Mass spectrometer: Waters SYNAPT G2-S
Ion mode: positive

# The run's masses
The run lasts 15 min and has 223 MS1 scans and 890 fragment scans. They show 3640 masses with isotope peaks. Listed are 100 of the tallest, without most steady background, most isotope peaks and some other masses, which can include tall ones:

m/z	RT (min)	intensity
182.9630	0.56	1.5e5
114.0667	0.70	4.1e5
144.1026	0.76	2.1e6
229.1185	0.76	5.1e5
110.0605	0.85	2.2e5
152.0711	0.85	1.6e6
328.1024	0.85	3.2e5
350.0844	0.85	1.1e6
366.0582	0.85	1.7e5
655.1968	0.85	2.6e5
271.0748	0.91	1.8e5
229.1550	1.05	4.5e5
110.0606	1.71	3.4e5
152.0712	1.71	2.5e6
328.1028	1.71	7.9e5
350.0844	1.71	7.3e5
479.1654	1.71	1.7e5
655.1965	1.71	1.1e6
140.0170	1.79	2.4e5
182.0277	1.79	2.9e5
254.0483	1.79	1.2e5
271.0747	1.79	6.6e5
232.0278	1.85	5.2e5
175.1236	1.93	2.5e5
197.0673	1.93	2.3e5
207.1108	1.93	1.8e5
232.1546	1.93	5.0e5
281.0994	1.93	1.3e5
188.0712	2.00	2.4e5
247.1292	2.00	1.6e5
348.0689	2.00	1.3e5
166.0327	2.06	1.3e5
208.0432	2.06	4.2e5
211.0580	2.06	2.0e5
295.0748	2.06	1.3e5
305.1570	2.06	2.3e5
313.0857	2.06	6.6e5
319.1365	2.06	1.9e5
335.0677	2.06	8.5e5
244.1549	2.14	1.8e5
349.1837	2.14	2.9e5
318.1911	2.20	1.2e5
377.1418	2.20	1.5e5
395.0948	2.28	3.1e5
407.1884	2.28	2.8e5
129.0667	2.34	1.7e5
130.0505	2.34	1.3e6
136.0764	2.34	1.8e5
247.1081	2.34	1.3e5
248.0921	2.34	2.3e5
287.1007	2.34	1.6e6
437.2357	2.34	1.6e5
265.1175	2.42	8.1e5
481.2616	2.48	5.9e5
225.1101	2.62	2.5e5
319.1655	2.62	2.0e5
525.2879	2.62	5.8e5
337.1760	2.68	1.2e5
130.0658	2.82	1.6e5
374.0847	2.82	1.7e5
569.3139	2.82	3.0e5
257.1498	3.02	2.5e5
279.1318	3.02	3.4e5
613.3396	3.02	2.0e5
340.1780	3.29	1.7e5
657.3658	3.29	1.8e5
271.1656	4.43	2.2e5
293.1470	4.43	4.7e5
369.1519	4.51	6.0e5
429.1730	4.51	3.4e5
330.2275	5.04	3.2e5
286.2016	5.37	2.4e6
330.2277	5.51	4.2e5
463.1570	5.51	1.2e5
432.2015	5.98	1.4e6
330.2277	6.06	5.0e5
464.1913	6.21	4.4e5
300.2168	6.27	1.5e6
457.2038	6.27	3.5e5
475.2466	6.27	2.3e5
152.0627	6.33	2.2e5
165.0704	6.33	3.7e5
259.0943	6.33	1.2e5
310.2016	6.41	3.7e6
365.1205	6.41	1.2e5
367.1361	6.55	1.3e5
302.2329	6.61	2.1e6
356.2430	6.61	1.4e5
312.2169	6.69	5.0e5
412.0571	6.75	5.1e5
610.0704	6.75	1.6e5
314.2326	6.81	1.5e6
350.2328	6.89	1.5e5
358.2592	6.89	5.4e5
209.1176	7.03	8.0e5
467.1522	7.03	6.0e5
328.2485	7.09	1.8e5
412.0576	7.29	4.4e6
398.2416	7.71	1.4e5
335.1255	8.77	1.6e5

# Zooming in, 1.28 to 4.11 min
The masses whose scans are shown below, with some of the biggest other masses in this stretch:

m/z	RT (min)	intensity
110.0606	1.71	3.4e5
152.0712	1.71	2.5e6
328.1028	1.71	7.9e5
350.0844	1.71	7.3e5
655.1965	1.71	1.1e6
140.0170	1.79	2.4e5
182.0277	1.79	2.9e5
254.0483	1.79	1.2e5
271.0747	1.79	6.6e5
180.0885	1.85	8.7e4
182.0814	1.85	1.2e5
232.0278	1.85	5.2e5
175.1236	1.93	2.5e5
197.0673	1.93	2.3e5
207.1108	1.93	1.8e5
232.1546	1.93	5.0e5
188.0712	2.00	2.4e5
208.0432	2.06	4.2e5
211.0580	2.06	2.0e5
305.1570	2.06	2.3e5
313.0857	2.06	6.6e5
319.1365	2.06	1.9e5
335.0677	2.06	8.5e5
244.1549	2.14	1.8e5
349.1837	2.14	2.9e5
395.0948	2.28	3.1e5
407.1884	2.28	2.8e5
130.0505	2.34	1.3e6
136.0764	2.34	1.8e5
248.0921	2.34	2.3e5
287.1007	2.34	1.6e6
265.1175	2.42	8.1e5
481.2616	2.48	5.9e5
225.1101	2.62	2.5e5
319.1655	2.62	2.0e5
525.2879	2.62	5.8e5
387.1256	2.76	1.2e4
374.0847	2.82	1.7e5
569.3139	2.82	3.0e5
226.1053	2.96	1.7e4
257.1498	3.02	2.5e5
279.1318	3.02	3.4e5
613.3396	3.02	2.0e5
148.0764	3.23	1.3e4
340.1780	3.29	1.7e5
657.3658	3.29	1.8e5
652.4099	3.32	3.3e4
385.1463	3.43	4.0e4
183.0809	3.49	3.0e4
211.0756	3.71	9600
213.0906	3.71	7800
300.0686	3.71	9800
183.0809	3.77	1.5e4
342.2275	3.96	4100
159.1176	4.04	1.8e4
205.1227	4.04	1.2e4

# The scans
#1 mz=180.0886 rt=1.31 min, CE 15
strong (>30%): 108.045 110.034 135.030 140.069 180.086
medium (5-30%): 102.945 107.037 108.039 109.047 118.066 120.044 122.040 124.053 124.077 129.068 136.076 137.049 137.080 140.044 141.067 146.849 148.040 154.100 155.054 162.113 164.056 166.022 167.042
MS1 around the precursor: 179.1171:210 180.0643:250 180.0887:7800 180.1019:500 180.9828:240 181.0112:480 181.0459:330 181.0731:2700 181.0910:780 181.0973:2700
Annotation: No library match. Candidate ion formulas, none certain: C7H10N5O+ 0.23. Losses from the precursor: C2H7N to 135.030. By mass alone: 118.066 C8H8N+, 110.034 C4H4N3O+.

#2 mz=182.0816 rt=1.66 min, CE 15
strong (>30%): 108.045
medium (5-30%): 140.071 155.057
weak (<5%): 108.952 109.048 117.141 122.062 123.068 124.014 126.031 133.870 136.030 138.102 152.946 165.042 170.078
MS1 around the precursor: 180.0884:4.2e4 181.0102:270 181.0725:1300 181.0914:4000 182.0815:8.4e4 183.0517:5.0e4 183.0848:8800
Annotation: Composition C9H12NO3+; not identified further.

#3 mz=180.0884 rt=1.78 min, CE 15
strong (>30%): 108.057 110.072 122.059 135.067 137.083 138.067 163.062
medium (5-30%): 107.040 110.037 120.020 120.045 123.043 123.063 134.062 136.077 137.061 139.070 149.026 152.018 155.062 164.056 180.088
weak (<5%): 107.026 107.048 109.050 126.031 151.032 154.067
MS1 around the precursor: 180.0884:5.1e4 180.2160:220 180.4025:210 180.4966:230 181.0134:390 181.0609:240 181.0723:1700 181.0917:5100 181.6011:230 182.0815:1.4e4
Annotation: Peaks explained: 164.056 C6H6N5O+, 163.062 C7H7N4O+, 138.067 C6H8N3O+, 137.083 C6H9N4+, 135.067 C6H7N4+, 110.072 C5H8N3+. Ion C7H10N5O+, likely [M+H]+ of C7H9N5O; structure open. Class: Imidazopyrimidines.
Possible structures for C7H9N5O [M+H]+ (probability): 3,5-methylguanine, Cn1cnc2c(=O)nc(N)n(C)c21 9%; 2-amino-7,9-dimethyl-6-oxo-1H-purin-9-ium-1-ide, Cn1c[n+](C)c2nc(N)[n-]c(=O)c21 7%; none of these 84%

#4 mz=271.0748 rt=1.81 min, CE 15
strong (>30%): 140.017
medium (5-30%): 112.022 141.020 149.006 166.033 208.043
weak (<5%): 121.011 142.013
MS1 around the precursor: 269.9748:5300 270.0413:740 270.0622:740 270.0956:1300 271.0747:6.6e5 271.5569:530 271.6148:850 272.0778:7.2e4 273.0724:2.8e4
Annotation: Assigned ions: 208.043 C10H10NO2S+, 166.033 C8H8NOS+, 149.006 C8H5OS+, 142.013 C5H4NO4+, 140.017 C6H6NOS+, 112.022 C5H6NS+. [M+H]+ of C11H14N2O4S; a weak lead is 3-(Cystein-S-yl)paracetamol, CC(=O)Nc1ccc(O)c(SCC(N)C(=O)O)c1 or something close to it. Class: Carboxylic acids and derivatives.
Possible structures for C11H14N2O4S [M+H]+ (probability): 3-(Cystein-S-yl)paracetamol, CC(=O)Nc1ccc(O)c(SCC(N)C(=O)O)c1 44%; none of these 56%

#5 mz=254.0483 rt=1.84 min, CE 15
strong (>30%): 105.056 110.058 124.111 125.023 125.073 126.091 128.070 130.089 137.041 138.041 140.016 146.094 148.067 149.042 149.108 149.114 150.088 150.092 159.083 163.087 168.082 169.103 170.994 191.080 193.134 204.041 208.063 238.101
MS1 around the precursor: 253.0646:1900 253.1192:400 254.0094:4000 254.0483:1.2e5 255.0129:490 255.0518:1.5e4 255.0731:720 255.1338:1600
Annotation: Composition C11H12NO4S+; not identified further. This ion alone may not settle the call. Some main peaks are unassigned, so the spectrum may be mixed.

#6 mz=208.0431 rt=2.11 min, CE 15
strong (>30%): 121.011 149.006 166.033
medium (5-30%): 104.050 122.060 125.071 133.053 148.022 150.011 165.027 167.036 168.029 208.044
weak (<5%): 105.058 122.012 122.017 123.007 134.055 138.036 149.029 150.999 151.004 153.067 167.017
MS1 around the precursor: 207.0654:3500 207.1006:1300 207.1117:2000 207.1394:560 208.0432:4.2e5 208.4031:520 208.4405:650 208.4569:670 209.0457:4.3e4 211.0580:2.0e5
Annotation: Assigned product ions: 166.033 C8H8NOS+, 121.011 C7H5S+. Composition C10H10NO2S+; not identified further.

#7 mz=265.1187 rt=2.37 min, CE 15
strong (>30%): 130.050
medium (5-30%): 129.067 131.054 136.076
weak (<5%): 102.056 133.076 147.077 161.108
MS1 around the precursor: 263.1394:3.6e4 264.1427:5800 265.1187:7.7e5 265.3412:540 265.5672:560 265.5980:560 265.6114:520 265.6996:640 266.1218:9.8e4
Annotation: Fragments: 147.077 C5H11N2O3+, 136.076 C8H10NO+, 130.050 C5H8NO3+, 129.067 C5H9N2O2+. [M+H]+ of C13H16N2O4: Phenylacetylglutamine, NC(=O)CCC(NC(=O)Cc1ccccc1)C(=O)O. Class: Carboxylic acids and derivatives.
Possible structures for C13H16N2O4 [M+H]+ (probability): Phenylacetylglutamine, NC(=O)CCC(NC(=O)Cc1ccccc1)C(=O)O 94%; none of these 6%

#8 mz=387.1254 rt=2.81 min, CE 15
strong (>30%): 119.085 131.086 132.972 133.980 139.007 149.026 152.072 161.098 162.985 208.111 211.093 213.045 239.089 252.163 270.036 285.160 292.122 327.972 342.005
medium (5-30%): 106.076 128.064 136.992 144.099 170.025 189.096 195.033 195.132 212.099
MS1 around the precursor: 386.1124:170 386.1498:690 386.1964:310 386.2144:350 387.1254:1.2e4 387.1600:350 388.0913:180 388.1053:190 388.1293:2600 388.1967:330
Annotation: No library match. No confident formula. Losses from the precursor: C6H8O6 to 211.093. By mass alone: 131.086 C10H11+.

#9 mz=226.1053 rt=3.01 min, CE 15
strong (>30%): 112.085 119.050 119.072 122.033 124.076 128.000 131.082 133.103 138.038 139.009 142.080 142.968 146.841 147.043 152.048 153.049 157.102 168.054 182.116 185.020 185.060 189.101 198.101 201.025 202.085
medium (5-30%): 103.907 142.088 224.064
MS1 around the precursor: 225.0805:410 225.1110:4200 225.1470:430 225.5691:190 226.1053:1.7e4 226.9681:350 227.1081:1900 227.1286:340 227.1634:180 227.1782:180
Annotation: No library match. Candidate ion formulas, none certain: C11H16NO4+ 0.11. Losses from the precursor: CO2 to 182.116. By mass alone: 142.088 C7H12NO2+.

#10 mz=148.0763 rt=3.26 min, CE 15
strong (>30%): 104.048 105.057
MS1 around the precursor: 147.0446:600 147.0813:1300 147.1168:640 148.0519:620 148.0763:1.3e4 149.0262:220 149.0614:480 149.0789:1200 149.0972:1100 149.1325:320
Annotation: Composition C9H10NO+; not identified further. This scan alone may not settle the call. Some main peaks are unassigned, so the spectrum may be mixed.

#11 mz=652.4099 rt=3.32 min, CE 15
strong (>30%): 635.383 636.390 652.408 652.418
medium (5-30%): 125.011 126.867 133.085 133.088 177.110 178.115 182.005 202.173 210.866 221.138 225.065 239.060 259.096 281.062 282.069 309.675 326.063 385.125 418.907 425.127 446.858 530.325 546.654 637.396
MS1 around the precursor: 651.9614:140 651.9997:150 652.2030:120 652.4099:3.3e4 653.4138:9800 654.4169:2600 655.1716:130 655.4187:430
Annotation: Tentative composition C35H58NO10+. The call may need more than this one scan.

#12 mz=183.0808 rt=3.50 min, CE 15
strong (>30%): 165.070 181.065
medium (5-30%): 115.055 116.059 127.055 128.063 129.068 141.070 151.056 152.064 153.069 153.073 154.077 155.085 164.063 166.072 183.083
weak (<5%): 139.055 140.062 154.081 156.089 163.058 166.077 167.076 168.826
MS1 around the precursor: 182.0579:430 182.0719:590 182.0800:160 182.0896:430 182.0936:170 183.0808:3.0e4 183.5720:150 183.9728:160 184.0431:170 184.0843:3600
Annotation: Assigned product ions: 165.070 C13H9+, 155.085 C12H11+, 153.069 C12H9+, 141.070 C11H9+, 127.055 C10H7+, 115.055 C9H7+. Ion C13H11O+, likely [M+H]+ of C13H10O; structure open.

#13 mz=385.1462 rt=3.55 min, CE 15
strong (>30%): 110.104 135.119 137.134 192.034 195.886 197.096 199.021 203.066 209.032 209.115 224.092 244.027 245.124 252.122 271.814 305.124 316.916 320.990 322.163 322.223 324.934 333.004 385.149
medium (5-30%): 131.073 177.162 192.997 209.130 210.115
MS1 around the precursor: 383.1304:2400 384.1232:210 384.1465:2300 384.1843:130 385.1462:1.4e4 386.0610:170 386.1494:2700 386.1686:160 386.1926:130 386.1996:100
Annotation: Composition C16H26NaO9+; not identified further. This scan alone may not settle the call. Some main peaks are unassigned, so the spectrum may be mixed.

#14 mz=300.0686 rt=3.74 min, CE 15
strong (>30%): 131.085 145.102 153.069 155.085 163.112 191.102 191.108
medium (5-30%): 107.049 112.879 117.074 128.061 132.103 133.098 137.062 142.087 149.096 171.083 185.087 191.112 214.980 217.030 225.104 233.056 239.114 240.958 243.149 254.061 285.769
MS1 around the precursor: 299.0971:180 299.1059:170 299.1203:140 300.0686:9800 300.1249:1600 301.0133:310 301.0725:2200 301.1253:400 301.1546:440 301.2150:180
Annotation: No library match. No confident formula. By mass alone: 142.087 C7H12NO2+, 132.103 C6H14NO2+.

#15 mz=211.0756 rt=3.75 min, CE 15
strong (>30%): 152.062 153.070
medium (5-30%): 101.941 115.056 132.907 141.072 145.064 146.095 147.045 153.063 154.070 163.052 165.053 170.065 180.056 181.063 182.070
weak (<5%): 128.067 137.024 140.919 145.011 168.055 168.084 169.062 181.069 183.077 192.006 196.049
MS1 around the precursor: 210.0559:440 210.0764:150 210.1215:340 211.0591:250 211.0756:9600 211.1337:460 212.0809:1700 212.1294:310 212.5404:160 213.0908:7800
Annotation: Composition C14H11O2+; not identified further.

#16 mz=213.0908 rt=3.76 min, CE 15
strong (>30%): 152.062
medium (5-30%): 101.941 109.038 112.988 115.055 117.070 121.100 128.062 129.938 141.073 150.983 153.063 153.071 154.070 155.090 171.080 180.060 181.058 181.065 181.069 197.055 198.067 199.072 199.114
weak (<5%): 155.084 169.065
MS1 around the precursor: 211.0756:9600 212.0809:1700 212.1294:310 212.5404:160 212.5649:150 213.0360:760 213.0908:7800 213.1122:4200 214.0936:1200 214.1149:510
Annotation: Assigned product ions: 181.065 C13H9O+, 171.080 C12H11O+, 153.071 C12H9+, 115.055 C9H7+. Ion C14H13O2+, likely [M+H]+ of C14H12O2; structure open. The spectrum may be mixed.
Possible structures for C14H14O3 [M+H-H2O]+ (probability): Kawain, COC1=CC(=O)OC(C=Cc2ccccc2)C1 10%; none of these 90%

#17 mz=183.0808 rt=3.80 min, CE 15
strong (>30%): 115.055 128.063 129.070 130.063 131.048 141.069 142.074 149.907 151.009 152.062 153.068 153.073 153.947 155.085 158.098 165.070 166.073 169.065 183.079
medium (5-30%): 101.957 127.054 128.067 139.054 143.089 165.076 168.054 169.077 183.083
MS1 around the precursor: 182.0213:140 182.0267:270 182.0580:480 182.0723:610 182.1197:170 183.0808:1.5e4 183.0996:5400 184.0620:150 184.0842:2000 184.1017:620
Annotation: Peaks explained: 165.070 C13H9+, 155.085 C12H11+. Composition C13H11O+; not identified further.

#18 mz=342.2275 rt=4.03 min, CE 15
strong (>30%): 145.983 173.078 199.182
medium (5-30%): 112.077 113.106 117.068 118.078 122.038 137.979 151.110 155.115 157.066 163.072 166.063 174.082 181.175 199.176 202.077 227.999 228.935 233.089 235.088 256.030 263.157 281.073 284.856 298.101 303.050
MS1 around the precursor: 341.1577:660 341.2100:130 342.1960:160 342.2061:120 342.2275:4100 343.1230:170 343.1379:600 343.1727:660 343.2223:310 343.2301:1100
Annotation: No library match. No confident formula. By mass alone: 113.106 C6H13N2+, 112.077 C6H10NO+.

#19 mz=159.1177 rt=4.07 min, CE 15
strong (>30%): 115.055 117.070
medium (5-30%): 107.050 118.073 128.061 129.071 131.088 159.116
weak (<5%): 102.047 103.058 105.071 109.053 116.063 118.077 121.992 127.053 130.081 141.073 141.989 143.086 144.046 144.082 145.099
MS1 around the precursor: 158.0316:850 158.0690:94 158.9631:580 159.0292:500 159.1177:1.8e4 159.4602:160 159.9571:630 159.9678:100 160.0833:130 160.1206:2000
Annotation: Fragments: 129.071 C10H9+, 117.070 C9H9+, 115.055 C9H7+. Composition C12H15+; not identified further.

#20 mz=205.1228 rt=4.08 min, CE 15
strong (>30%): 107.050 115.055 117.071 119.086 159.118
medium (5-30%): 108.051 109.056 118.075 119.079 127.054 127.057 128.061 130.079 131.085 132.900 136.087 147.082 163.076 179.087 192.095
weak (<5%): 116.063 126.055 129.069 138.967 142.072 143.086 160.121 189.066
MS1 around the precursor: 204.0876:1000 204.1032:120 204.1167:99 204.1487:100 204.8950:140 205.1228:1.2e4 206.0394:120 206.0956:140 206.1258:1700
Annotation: Assigned product ions: 117.071 C9H9+, 115.055 C9H7+, 107.050 C7H7O+. Tentative composition C13H17O2+.

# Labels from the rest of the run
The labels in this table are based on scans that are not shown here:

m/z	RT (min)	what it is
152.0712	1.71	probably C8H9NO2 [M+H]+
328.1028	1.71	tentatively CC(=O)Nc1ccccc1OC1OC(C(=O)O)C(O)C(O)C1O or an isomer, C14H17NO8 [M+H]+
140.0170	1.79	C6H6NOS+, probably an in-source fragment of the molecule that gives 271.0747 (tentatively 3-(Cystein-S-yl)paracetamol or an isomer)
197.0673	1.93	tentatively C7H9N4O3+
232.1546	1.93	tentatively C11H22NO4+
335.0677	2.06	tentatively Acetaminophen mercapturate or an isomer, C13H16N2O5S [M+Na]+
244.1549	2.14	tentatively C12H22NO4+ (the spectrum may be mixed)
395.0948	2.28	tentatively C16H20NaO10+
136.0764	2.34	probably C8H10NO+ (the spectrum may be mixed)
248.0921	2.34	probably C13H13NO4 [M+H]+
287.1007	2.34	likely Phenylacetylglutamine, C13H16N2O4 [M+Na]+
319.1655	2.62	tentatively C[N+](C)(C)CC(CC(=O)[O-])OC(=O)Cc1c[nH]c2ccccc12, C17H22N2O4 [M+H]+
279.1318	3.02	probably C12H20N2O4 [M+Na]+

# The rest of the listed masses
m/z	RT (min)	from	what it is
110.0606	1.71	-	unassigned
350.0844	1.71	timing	probably [M+Na]+ of the molecule that gives 328.1028 (tentatively CC(=O)Nc1ccccc1OC1OC(C(=O)O)C(O)C(O)C1O or an isomer)
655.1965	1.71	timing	probably [2M+H]+ of the molecule that gives 328.1028 (tentatively CC(=O)Nc1ccccc1OC1OC(C(=O)O)C(O)C(O)C1O or an isomer)
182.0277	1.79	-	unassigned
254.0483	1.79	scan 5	probably C11H12NO4S+ (the spectrum may be mixed)
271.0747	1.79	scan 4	tentatively 3-(Cystein-S-yl)paracetamol or an isomer, C11H14N2O4S [M+H]+
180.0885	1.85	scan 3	probably C7H9N5O [M+H]+
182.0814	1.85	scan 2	C9H12NO3+
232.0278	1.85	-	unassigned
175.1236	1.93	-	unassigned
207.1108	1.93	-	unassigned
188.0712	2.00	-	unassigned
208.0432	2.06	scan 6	C10H10NO2S+
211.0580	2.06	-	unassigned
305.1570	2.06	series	probably a PEG-type polymer or detergent, in a series with steps of C2H4O
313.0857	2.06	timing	probably [M+H]+ of the molecule that gives 335.0677 (tentatively Acetaminophen mercapturate or an isomer)
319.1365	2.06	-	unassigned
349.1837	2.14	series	probably a PEG-type polymer or detergent, in a series with steps of C2H4O
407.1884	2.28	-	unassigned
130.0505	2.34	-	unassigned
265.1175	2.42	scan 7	Phenylacetylglutamine, C13H16N2O4 [M+H]+
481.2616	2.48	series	probably a PEG-type polymer or detergent, in a series with steps of C2H4O
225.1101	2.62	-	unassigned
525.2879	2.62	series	probably a PEG-type polymer or detergent, in a series with steps of C2H4O
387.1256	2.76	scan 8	unassigned
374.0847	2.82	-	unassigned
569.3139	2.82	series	probably a PEG-type polymer or detergent, in a series with steps of C2H4O
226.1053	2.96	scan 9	unassigned
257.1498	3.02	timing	probably [M+H]+ of the molecule that gives 279.1318 (C12H20N2O4)
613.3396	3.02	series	probably a PEG-type polymer or detergent, in a series with steps of C2H4O
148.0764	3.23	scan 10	probably C9H10NO+ (the spectrum may be mixed)
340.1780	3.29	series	probably a PEG-type polymer or detergent, in a series with steps of C2H4O
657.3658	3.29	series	probably a PEG-type polymer or detergent, in a series with steps of C2H4O
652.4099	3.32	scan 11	tentatively C35H58NO10+
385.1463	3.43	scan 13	probably C16H26NaO9+ (the spectrum may be mixed)
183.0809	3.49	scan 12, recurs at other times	probably C13H10O [M+H]+ (perhaps background, or a peak's tail)
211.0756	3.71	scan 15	C14H11O2+
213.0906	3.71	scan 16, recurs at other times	probably C14H12O2 [M+H]+ (the spectrum may be mixed) (perhaps background, or a peak's tail)
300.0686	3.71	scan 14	unassigned
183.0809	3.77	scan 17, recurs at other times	probably C13H11O+ (perhaps background, or a peak's tail)
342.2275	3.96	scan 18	unassigned
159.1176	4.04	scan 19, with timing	C12H15+, probably an in-source fragment of the molecule that gives 205.1227 (tentatively C13H17O2+)
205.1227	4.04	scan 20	tentatively C13H17O2+

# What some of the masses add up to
- At 1.71 min, 3 masses probably come from one molecule, tentatively CC(=O)Nc1ccccc1OC1OC(C(=O)O)C(O)C(O)C1O or an isomer (C14H17NO8): 328.1028 [M+H]+, 350.0844 [M+Na]+ and 655.1965 [2M+H]+.
- At 1.79 min, 2 masses probably come from one molecule, tentatively 3-(Cystein-S-yl)paracetamol or an isomer (C11H14N2O4S): 271.0747 [M+H]+ and 140.0170 fragment.
- At 2.06 min, 2 masses probably come from one molecule, tentatively Acetaminophen mercapturate or an isomer (C13H16N2O5S): 335.0677 [M+Na]+ and 313.0857 [M+H]+.
- At 3.02 min, 2 masses probably come from one molecule, C12H20N2O4: 279.1318 [M+Na]+ and 257.1498 [M+H]+.